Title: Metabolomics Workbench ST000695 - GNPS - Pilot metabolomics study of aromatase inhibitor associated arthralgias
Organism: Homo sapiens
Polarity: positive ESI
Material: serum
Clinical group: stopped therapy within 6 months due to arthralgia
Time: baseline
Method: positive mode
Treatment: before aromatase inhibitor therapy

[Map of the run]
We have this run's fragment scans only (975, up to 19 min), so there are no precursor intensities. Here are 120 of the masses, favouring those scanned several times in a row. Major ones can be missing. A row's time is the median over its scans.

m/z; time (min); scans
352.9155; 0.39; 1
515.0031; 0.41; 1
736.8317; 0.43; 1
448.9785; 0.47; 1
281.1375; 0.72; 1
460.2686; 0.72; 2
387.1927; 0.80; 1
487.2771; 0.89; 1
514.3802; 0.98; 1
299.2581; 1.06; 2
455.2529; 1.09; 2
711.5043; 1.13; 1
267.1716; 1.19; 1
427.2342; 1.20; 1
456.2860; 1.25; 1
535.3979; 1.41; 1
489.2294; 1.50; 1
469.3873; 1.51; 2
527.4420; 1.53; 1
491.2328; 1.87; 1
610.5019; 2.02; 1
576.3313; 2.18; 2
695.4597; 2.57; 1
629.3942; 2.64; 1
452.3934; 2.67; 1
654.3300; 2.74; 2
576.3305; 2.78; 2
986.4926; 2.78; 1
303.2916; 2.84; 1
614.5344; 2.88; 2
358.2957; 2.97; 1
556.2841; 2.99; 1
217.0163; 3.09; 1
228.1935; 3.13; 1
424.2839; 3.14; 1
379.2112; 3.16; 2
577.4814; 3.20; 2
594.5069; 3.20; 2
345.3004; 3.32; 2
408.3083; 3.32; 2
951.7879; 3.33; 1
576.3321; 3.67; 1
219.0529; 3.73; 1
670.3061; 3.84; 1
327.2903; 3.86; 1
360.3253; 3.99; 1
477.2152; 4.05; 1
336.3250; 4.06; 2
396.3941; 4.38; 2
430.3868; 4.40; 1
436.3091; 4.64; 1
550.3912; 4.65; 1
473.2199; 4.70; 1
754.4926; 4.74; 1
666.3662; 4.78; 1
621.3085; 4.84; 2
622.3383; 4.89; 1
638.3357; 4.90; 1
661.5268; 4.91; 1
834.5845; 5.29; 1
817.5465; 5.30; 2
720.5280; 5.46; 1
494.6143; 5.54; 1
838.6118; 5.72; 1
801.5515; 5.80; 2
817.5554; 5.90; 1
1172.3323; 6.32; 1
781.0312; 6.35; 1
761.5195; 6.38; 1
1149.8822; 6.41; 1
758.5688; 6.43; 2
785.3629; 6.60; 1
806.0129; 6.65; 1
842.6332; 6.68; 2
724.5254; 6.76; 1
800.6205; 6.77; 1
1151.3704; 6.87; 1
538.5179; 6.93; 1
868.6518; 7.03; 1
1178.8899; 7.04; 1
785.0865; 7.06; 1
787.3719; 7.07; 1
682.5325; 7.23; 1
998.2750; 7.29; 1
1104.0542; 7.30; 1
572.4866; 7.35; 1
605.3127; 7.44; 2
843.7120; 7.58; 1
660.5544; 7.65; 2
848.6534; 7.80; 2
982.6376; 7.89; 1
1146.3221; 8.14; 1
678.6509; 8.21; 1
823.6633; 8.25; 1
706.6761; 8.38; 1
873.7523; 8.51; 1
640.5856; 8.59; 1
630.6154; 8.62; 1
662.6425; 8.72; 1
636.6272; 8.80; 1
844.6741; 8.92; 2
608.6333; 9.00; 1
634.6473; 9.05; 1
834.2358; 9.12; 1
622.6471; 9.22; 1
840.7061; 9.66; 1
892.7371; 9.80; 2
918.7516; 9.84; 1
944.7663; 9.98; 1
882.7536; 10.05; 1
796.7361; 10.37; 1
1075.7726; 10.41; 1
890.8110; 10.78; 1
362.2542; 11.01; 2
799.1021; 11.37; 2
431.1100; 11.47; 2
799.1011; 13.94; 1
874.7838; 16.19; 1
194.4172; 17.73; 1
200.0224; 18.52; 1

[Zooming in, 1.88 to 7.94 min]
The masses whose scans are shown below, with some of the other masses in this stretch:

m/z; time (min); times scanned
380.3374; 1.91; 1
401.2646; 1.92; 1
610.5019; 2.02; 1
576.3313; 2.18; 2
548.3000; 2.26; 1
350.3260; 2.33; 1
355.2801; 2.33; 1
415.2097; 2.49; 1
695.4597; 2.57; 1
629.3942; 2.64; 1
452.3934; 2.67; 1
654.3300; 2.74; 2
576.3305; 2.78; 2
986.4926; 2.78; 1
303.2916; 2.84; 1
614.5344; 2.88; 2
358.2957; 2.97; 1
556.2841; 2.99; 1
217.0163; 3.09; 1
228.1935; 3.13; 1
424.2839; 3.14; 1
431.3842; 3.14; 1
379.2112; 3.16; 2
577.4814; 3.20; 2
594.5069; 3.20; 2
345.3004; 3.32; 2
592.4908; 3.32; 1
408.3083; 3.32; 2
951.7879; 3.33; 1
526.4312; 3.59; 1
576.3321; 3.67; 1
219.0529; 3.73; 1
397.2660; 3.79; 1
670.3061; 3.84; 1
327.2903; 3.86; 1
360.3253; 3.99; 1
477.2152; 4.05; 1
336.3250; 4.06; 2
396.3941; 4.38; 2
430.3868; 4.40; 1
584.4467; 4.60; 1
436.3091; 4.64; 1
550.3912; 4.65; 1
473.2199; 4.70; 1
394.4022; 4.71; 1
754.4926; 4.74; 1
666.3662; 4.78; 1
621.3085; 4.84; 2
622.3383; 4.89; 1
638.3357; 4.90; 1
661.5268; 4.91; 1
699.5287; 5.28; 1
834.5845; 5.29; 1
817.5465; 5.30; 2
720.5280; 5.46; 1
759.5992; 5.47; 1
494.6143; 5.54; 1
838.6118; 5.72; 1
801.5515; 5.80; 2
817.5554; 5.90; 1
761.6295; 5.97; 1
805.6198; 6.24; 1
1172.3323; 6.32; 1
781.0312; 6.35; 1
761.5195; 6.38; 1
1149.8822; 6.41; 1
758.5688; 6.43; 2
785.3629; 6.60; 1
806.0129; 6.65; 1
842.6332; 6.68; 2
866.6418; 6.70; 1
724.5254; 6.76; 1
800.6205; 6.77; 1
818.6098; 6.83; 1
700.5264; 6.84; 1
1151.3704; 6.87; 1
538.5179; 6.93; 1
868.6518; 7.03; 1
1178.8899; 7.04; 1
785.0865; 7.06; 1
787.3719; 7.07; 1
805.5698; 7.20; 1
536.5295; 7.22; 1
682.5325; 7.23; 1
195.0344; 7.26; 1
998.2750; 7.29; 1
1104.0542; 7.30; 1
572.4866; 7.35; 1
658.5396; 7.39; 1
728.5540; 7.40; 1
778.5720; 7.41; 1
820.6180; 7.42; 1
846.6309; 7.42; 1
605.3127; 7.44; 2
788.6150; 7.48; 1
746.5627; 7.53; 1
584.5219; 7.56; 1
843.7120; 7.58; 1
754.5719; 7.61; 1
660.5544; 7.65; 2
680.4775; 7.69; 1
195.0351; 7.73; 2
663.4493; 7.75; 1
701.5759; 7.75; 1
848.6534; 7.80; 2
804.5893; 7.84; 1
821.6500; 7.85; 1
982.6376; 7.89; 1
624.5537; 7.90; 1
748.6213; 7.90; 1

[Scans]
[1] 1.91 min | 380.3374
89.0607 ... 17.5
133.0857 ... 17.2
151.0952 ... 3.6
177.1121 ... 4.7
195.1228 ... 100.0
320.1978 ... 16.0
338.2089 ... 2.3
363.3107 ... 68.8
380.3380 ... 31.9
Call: Likely 3,6,9,12-Tetraoxatetracosan-1-ol, CCCCCCCCCCCCOCCOCCOCCOCCO or a close isomer (C20H42O5, [M+NH4]+). Confidence 0.79.
Fragment ions: 195.1228: C8H19O5+; 363.3107: C20H43O5+ loss of NH3; 380.3380: precursor

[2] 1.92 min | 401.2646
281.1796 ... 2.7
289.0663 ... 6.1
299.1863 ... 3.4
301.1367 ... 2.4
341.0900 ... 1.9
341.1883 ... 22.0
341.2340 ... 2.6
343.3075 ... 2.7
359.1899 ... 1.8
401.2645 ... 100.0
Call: Elutes with scan 1, and together they fit one molecule, C20H42O5, as [M+NH4]+ there and [M+K]+ here. The ion is then C20H42KO5+.

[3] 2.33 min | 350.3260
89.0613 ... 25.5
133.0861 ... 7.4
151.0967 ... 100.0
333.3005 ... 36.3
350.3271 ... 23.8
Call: [M+NH4]+ of C19H40O4; a weak lead is 2-[2-(2-tridecoxyethoxy)ethoxy]ethanol, CCCCCCCCCCCCCOCCOCCOCCO or something close to it. Confidence 0.51. Likely class: Organooxygen compounds.
Fragment ions: 151.0967: C6H15O4+; 333.3005: C19H41O4+ loss of NH3; 350.3271: precursor

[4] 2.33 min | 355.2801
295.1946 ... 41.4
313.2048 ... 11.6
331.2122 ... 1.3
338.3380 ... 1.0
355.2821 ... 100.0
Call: Appears at about the same time as scan 3, and together they fit one molecule, C19H40O4, as [M+NH4]+ there and [M+Na]+ here. That would make the ion C19H40NaO4+.

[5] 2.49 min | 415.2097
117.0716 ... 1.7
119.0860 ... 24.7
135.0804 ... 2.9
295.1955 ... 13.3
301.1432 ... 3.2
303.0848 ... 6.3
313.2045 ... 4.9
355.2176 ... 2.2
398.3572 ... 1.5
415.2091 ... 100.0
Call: Tentative composition C24H31O6+. Confidence 0.56.
Fragment ions: 119.0860: C9H11+; 135.0804: C9H11O+; 301.1432: C18H21O4+; 303.0848: C16H15O6+; 415.2091: precursor
Chance of each structure for C24H30O6 [M+H]+: Dimethyldibenzylidene sorbitol, Cc1ccc(C2OC3COC(c4ccc(C)c(C)c4)OC3C(C(O)CO)O2)cc1C, p=0.21; CCc1ccc(C2OC3COC(c4ccc(CC)cc4)OC3C(C(O)CO)O2)cc1, p=0.09; not listed, p=0.70

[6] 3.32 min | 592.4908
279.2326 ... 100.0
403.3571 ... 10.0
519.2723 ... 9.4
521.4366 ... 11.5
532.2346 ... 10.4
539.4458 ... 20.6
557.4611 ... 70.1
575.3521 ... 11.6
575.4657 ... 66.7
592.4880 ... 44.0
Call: Tentative composition C36H66NO5+. A better scan would help confirm this. Confidence 0.73.
Fragment ions: 279.2326: C18H31O2+; 403.3571: C27H47O2+; 521.4366: C36H57O2+; 539.4458: C36H59O3+ loss of 2 H2O + NH3; 575.4657: C36H63O5+ loss of NH3; 592.4880: precursor

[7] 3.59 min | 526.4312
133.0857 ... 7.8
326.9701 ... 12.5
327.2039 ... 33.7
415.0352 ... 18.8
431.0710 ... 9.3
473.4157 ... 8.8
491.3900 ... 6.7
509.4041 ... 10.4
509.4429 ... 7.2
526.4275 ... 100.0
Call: Tentative composition C27H60NO8+. The call may need more than this one scan.

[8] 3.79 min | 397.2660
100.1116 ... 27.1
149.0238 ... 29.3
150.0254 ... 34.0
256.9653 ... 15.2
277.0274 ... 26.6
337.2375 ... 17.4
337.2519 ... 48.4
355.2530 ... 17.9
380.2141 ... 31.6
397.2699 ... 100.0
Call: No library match. No formula scored well. By mass alone: 100.1116 C6H14N+.

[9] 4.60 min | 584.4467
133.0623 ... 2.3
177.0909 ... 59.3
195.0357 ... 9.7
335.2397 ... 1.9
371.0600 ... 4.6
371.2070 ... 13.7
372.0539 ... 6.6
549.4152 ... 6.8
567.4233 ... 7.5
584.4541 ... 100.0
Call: Likely formula C33H58O7 ([M+NH4]+, ion C33H62NO7+). Confidence 0.79.
Fragment ions: 177.0909: C11H13O2+; 371.2070: C19H31O7+; 549.4152: C33H57O6+ loss of H2O + NH3; 567.4233: C33H59O7+ loss of NH3; 584.4541: precursor
Chance of each structure for C33H58O7 [M+NH4]+: CCCCCCCCCCCCCCOCCOCCOCCOCCOCCOC(=O)c1ccc(CC)cc1 (in silico), p=0.07; CCCCCCCCCCCCCCOCCOCCOCCOCCOCCOC(=O)c1cc(C)cc(C)c1 (in silico), p=0.03; not listed, p=0.90

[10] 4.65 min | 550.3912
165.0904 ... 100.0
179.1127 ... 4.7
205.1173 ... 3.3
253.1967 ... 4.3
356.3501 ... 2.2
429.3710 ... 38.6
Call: Tentative composition C32H56NO4S+. Confidence 0.58.
Fragment ions: 165.0904: C10H13O2+; 253.1967: C19H25+; 429.3710: C29H49O2+

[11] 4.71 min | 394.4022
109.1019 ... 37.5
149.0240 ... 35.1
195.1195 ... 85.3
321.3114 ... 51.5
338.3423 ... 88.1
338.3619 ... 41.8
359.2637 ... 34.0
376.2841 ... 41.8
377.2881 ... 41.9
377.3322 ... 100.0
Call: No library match. No formula scored well. Mass differences fit C4H8 to 338.3423. By mass alone: 109.1019 C8H13+.

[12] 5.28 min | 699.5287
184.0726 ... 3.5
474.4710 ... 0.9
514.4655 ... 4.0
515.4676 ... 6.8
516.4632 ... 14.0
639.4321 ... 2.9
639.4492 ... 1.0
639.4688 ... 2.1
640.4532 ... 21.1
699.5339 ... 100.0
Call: A weak lead: SM 32:1;O2, C37H75N2O6P, [M+Na]+. What was isolated is the M+2 isotope of that ion. Confidence 0.60.

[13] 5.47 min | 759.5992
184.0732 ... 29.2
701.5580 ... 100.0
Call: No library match. Ranked ion formulas (unconfirmed): C42H84N2O7P+ 0.30.

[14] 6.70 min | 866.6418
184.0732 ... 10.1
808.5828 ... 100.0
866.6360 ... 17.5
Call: Tentative composition C42H92NO16+. This ion alone may not settle the call.

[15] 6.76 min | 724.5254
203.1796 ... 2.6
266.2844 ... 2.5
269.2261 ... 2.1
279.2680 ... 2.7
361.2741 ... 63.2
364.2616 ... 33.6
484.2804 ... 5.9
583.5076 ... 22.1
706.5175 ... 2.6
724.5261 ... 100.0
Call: A weak lead: PE O-36:5, C41H74NO7P, [M+H]+. Confidence 0.59.
Fragment ions: 203.1796: C15H23+; 279.2680: C19H35O+; 361.2741: C23H37O3+; 484.2804: C25H43NO6P+; 583.5076: C39H67O3+; 706.5175: C41H73NO6P+ loss of H2O; 724.5261: precursor

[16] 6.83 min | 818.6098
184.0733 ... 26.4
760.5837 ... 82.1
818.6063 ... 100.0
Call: The ion is C48H85NO7P+. A better scan would help confirm this.

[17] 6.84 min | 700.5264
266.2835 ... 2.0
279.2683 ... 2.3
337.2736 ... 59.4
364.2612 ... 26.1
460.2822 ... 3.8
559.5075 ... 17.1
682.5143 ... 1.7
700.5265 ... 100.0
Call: A weak lead: PE O-34:3, C39H74NO7P, [M+H]+. Confidence 0.58.
Fragment ions: 337.2736: C21H37O3+; 460.2822: C23H43NO6P+; 559.5075: C37H67O3+; 700.5265: precursor

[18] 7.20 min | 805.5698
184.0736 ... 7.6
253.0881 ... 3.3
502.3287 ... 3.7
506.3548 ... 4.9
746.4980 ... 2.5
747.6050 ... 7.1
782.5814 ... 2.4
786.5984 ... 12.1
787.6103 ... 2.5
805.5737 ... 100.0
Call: Tentative composition C42H82N2O10P+. This ion alone may not settle the call.

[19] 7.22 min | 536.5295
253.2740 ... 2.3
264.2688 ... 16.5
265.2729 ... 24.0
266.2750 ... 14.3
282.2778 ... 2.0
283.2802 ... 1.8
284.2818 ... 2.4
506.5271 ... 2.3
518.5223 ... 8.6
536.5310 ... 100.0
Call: The ion is C35H68NO2+. What was isolated is the M+2 isotope of that ion.

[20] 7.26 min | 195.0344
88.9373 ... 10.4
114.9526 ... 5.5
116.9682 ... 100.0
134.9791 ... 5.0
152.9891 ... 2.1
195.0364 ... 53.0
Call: Reads as inorganic or metal-containing ion. Confidence 0.80.

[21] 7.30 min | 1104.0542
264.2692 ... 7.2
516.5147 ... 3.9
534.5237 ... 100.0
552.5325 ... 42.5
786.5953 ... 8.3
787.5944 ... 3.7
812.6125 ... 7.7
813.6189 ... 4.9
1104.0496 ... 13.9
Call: Tentative composition C70H139N2O6+. Some main peaks are unassigned, so the spectrum may be mixed.

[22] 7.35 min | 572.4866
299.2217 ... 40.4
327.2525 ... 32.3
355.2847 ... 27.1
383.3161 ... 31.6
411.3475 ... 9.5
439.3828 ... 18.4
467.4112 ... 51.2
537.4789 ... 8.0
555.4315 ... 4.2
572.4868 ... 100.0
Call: The ion is C33H66NO6+. Confidence 1.00.
Fragment ions: 299.2217: C17H31O4+; 327.2525: C19H35O4+; 355.2847: C21H39O4+; 383.3161: C23H43O4+; 411.3475: C25H47O4+; 439.3828: C30H49NO+•; 467.4112: C29H55O4+; 572.4868: precursor

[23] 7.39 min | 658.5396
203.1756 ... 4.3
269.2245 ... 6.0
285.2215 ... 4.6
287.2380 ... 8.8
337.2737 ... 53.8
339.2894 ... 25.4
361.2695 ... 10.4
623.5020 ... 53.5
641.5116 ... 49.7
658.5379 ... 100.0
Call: Tentative composition C41H72NO5+.
Fragment ions: 269.2245: C20H29+; 285.2215: C20H29O+; 287.2380: C20H31O+; 337.2737: C21H37O3+; 339.2894: C21H39O3+; 623.5020: C41H67O4+ loss of H2O + NH3; 641.5116: C41H69O5+ loss of NH3; 658.5379: precursor

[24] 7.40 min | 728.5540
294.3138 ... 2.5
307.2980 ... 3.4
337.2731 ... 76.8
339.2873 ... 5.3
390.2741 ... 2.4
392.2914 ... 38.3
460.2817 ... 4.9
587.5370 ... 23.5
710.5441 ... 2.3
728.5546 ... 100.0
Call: A weak lead: PE O-36:3, C41H78NO7P, [M+H]+. Confidence 0.52.
Fragment ions: 307.2980: C21H39O+; 337.2731: C21H37O3+; 339.2873: C21H39O3+; 392.2914: C20H43NO4P+; 460.2817: C23H43NO6P+; 587.5370: C39H71O3+; 728.5546: precursor

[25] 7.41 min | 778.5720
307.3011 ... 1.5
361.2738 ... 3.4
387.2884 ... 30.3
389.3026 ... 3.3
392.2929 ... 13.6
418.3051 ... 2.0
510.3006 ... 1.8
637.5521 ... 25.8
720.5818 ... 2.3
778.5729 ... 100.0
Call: A weak lead: PE O-40:6, C45H80NO7P, [M+H]+. Confidence 0.55.
Fragment ions: 307.3011: C21H39O+; 361.2738: C23H37O3+; 387.2884: C25H39O3+; 389.3026: C25H41O3+; 510.3006: C27H45NO6P+; 778.5729: precursor

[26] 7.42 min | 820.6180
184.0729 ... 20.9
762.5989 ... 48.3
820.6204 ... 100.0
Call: Tentative composition C48H87NO7P+. A better scan would help confirm this.

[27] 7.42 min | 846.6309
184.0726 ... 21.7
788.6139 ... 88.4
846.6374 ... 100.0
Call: Tentative composition C50H89NO7P+. A better scan would help confirm this.

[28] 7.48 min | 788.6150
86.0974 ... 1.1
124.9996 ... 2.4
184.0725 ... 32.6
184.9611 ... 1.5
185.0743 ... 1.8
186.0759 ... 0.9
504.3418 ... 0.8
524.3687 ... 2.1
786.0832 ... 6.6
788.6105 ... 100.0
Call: Lipid: PC 36:1 (C44H86NO8P, [M+H]+). Only the total of carbons and double bonds is known.
Fragment ions: 124.9996: C2H6O4P+; 184.0725: C5H15NO4P+; 524.3687: C26H55NO7P+; 788.6105: precursor

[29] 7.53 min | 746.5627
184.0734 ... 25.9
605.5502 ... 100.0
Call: The ion is C41H81NO8P+. Confidence 1.00.
Fragment ions: 184.0734: C5H15NO4P+; 605.5502: C39H73O4+

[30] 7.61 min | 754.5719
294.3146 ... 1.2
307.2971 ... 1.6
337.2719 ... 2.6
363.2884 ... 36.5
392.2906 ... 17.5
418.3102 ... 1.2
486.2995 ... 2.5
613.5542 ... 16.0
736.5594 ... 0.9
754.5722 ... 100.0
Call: A weak lead: PE O-38:4, C43H80NO7P, [M+H]+. Confidence 0.60.
Fragment ions: 337.2719: C21H37O3+; 363.2884: C23H39O3+; 392.2906: C20H43NO4P+; 486.2995: C25H45NO6P+; 613.5542: C41H73O3+; 754.5722: precursor

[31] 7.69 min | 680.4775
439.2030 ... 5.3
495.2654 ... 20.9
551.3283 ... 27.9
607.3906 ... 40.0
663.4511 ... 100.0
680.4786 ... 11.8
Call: Likely Tris(2,4-di-tert-butylphenyl)phosphate, CC(C)(C)c1ccc(OP(=O)(Oc2ccc(C(C)(C)C)cc2C(C)(C)C)Oc2ccc(C(C)(C)C)cc2C(C)(C)C)c(C(C)(C)C)c1 or a close isomer (C42H63O4P, [M+NH4]+). Confidence 0.78. Likely class: Organic phosphoric acids and derivatives.
Fragment ions: 439.2030: C26H32O4P+; 495.2654: C30H40O4P+; 551.3283: C34H48O4P+; 607.3906: C38H56O4P+ loss of C4H11N; 663.4511: C42H64O4P+ loss of NH3; 680.4786: precursor
Chance of each structure for C42H63O4P [M+NH4]+: Tris(2,4-di-tert-butylphenyl)phosphate, CC(C)(C)c1ccc(OP(=O)(Oc2ccc(C(C)(C)C)cc2C(C)(C)C)Oc2ccc(C(C)(C)C)cc2C(C)(C)C)c(C(C)(C)C)c1, p=0.36; tris(3,5-ditert-butylphenyl) phosphate, CC(C)(C)c1cc(OP(=O)(Oc2cc(C(C)(C)C)cc(C(C)(C)C)c2)Oc2cc(C(C)(C)C)cc(C(C)(C)C)c2)cc(C(C)(C)C)c1, p=0.04; not listed, p=0.60

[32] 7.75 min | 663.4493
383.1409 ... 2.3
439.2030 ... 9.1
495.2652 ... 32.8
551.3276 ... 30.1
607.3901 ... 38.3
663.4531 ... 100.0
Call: Elutes with scan 31, and the two masses fit one molecule, C42H63O4P, as [M+NH4]+ there and [M+H]+ here. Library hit: Tris(2,4-di-tert-butylphenyl)phosphate; C42H63O4P; [M+H]+; CC(C)(C)c1ccc(OP(=O)(Oc2ccc(C(C)(C)C)cc2C(C)(C)C)Oc2ccc(C(C)(C)C)cc2C(C)(C)C)c(C(C)(C)C)c1. (Organic phosphoric acids and derivatives).
Fragment ions: 383.1409: C22H24O4P+; 439.2030: C26H32O4P+; 495.2652: C30H40O4P+; 551.3276: C34H48O4P+; 607.3901: C38H56O4P+ loss of C4H8; 663.4531: precursor

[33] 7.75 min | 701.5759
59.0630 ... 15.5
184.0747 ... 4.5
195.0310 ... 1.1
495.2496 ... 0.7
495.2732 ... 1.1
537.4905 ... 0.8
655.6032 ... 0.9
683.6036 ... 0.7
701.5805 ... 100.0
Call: Tentative composition C43H77N2O5+. This ion alone may not settle the call.

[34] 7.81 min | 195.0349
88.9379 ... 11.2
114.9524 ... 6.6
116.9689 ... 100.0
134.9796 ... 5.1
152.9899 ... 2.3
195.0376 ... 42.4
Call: Reads as inorganic or metal-containing ion. Confidence 0.80.

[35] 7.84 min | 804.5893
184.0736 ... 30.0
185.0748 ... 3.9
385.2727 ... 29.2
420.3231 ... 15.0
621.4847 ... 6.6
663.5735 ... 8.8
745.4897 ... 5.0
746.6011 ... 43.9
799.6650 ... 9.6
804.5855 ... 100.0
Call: The ion is C47H83NO7P+. Confidence 0.99. Likely class: Glycerophospholipids.
Fragment ions: 184.0736: C5H15NO4P+; 420.3231: C22H47NO4P+; 663.5735: C45H75O3+; 804.5855: precursor

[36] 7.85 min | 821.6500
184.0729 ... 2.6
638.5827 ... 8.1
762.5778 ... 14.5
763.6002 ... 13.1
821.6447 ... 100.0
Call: Probably SM 41:2;O2, C46H91N2O6P, as [M+Na]+. Confidence 0.90.
Fragment ions: 762.5778: C43H82NNaO6P+ loss of C3H9N; 763.6002: C44H85NaO6P+ loss of C2H6N2; 821.6447: precursor

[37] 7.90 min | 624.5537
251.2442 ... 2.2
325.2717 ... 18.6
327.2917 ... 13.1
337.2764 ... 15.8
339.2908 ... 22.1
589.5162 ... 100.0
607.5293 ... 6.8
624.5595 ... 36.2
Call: DG 35:2, C38H70O5, [M+NH4]+; diacylglycerol by its class-specific fragments. Only the total of carbons and double bonds is known.
Fragment ions: 325.2717: C20H37O3+; 327.2917: C23H37N+•; 337.2764: C24H35N+•; 339.2908: C21H39O3+; 589.5162: C38H69O4+ loss of H2O + NH3; 607.5293: C38H71O5+ loss of NH3; 624.5595: precursor

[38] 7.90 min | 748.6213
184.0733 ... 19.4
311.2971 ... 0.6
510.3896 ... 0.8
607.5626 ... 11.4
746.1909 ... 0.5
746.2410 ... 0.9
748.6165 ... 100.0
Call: ether phosphatidylcholine; PC O-34:0; C42H86NO7P; [M+H]+.
Fragment ions: 184.0733: C5H15NO4P+; 510.3896: C26H57NO6P+; 607.5626: C39H75O4+; 748.6165: precursor

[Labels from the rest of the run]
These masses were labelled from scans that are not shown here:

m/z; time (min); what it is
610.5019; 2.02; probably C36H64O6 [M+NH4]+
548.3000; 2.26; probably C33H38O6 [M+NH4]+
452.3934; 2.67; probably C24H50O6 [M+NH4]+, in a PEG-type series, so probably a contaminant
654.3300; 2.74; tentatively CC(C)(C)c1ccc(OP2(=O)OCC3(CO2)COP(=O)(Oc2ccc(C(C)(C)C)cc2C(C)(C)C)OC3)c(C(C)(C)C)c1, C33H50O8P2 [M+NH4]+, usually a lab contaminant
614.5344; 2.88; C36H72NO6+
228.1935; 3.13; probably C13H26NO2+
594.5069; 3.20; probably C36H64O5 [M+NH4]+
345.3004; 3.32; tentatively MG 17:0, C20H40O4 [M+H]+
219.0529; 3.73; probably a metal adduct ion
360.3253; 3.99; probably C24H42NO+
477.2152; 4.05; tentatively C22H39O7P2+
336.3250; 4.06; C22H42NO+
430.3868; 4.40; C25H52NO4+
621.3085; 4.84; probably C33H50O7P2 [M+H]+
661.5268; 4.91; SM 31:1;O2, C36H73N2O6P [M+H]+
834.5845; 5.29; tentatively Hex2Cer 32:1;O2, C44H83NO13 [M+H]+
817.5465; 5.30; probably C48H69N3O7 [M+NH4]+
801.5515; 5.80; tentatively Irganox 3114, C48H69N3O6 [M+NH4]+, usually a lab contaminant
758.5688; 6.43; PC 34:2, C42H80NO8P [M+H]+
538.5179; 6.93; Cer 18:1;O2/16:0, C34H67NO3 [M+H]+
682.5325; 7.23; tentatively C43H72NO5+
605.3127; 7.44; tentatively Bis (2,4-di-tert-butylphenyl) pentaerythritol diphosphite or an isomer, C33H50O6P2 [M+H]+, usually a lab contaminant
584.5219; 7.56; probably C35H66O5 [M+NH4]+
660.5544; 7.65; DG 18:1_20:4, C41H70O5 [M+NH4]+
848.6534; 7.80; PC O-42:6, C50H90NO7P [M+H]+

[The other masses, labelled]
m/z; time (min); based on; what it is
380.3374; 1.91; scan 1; likely 3,6,9,12-Tetraoxatetracosan-1-ol or an isomer, C20H42O5 [M+NH4]+, usually a lab contaminant
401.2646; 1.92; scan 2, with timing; probably [M+K]+ of the molecule that gives 380.3374 (likely 3,6,9,12-Tetraoxatetracosan-1-ol or an isomer), usually a lab contaminant
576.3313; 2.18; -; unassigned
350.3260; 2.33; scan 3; tentatively 2-[2-(2-tridecoxyethoxy)ethoxy]ethanol or an isomer, C19H40O4 [M+NH4]+, usually a lab contaminant
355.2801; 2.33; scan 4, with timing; probably [M+Na]+ of the molecule that gives 350.3260 (tentatively 2-[2-(2-tridecoxyethoxy)ethoxy]ethanol or an isomer), usually a lab contaminant
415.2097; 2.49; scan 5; tentatively C24H31O6+
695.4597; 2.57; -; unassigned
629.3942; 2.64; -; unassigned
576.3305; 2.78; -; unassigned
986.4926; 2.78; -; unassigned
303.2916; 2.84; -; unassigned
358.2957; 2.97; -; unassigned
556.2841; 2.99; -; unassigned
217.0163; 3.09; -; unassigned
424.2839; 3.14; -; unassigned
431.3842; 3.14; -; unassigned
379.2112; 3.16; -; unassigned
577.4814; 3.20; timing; probably [M+H]+ of the molecule that gives 594.5069 (C36H64O5)
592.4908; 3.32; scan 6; tentatively C36H66NO5+
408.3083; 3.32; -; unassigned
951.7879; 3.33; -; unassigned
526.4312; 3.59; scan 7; tentatively C27H60NO8+
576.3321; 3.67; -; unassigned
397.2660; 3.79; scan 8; unassigned
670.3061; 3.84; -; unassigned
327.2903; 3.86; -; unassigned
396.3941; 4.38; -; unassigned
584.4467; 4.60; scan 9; probably C33H58O7 [M+NH4]+
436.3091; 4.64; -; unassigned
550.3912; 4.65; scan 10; tentatively C32H56NO4S+
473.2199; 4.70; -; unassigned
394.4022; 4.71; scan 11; unassigned
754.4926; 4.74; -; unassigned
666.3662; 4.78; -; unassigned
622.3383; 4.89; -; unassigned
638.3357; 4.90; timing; probably [M+NH4]+ of the molecule that gives 621.3085 (C33H50O7P2)
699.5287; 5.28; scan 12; perhaps an isotope peak of C37H75N2NaO6P+
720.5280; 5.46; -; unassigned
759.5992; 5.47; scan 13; unassigned
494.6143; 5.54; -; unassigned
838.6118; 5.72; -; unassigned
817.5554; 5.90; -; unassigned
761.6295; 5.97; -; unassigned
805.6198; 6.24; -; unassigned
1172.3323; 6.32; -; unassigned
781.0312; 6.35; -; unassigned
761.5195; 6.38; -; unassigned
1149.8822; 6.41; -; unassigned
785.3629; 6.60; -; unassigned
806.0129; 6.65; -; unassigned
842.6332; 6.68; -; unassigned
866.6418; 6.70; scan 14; tentatively C42H92NO16+
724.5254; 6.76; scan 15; tentatively PE O-36:5, C41H74NO7P [M+H]+
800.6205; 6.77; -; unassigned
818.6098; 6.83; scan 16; probably C48H85NO7P+
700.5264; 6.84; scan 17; tentatively PE O-34:3, C39H74NO7P [M+H]+
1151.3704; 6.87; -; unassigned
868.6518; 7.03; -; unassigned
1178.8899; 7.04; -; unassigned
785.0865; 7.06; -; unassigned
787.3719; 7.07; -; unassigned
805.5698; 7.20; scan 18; tentatively C42H82N2O10P+
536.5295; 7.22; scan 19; perhaps an isotope peak of C35H68NO2+
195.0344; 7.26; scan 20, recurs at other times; probably an inorganic or metal-containing ion (perhaps background, or a peak's tail)
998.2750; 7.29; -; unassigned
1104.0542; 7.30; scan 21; tentatively C70H139N2O6+ (the spectrum may be mixed)
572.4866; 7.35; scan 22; C33H66NO6+
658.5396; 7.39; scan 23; tentatively C41H72NO5+
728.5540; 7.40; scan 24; tentatively PE O-36:3, C41H78NO7P [M+H]+
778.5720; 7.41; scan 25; tentatively PE O-40:6, C45H80NO7P [M+H]+
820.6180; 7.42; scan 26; tentatively C48H87NO7P+
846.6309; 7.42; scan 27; tentatively C50H89NO7P+
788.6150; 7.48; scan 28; PC 36:1, C44H86NO8P [M+H]+
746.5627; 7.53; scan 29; C41H81NO8P+
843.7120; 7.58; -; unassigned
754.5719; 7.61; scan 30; tentatively PE O-38:4, C43H80NO7P [M+H]+
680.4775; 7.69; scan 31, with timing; probably [M+NH4]+ of the molecule that gives 663.4493 (putatively Tris(2,4-di-tert-butylphenyl)phosphate), usually a lab contaminant
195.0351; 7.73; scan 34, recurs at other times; probably an inorganic or metal-containing ion (perhaps background, or a peak's tail)
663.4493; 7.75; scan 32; putatively Tris(2,4-di-tert-butylphenyl)phosphate, C42H63O4P [M+H]+, usually a lab contaminant
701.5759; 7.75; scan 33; tentatively C43H77N2O5+
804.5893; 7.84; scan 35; C47H83NO7P+
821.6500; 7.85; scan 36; likely SM 41:2;O2, C46H91N2O6P [M+Na]+
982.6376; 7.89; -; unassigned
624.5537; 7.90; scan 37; DG 35:2, C38H70O5 [M+NH4]+
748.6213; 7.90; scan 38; PC O-34:0, C42H86NO7P [M+H]+

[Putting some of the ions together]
- At 1.91 min, 2 masses probably come from one molecule, likely 3,6,9,12-Tetraoxatetracosan-1-ol or an isomer (C20H42O5), usually a lab contaminant: 380.3374 [M+NH4]+ and 401.2646 [M+K]+.
- At 2.33 min, 2 masses probably come from one molecule, tentatively 2-[2-(2-tridecoxyethoxy)ethoxy]ethanol or an isomer (C19H40O4), usually a lab contaminant: 350.3260 [M+NH4]+ and 355.2801 [M+Na]+.
- At 3.20 min, 2 masses probably come from one molecule, C36H64O5: 594.5069 [M+NH4]+ and 577.4814 [M+H]+.
- At 4.84 min, 2 masses probably come from one molecule, C33H50O7P2: 621.3085 [M+H]+ and 638.3357 [M+NH4]+.
- At 7.75 min, 2 masses probably come from one molecule, putatively Tris(2,4-di-tert-butylphenyl)phosphate (C42H63O4P), usually a lab contaminant: 663.4493 [M+H]+ and 680.4775 [M+NH4]+.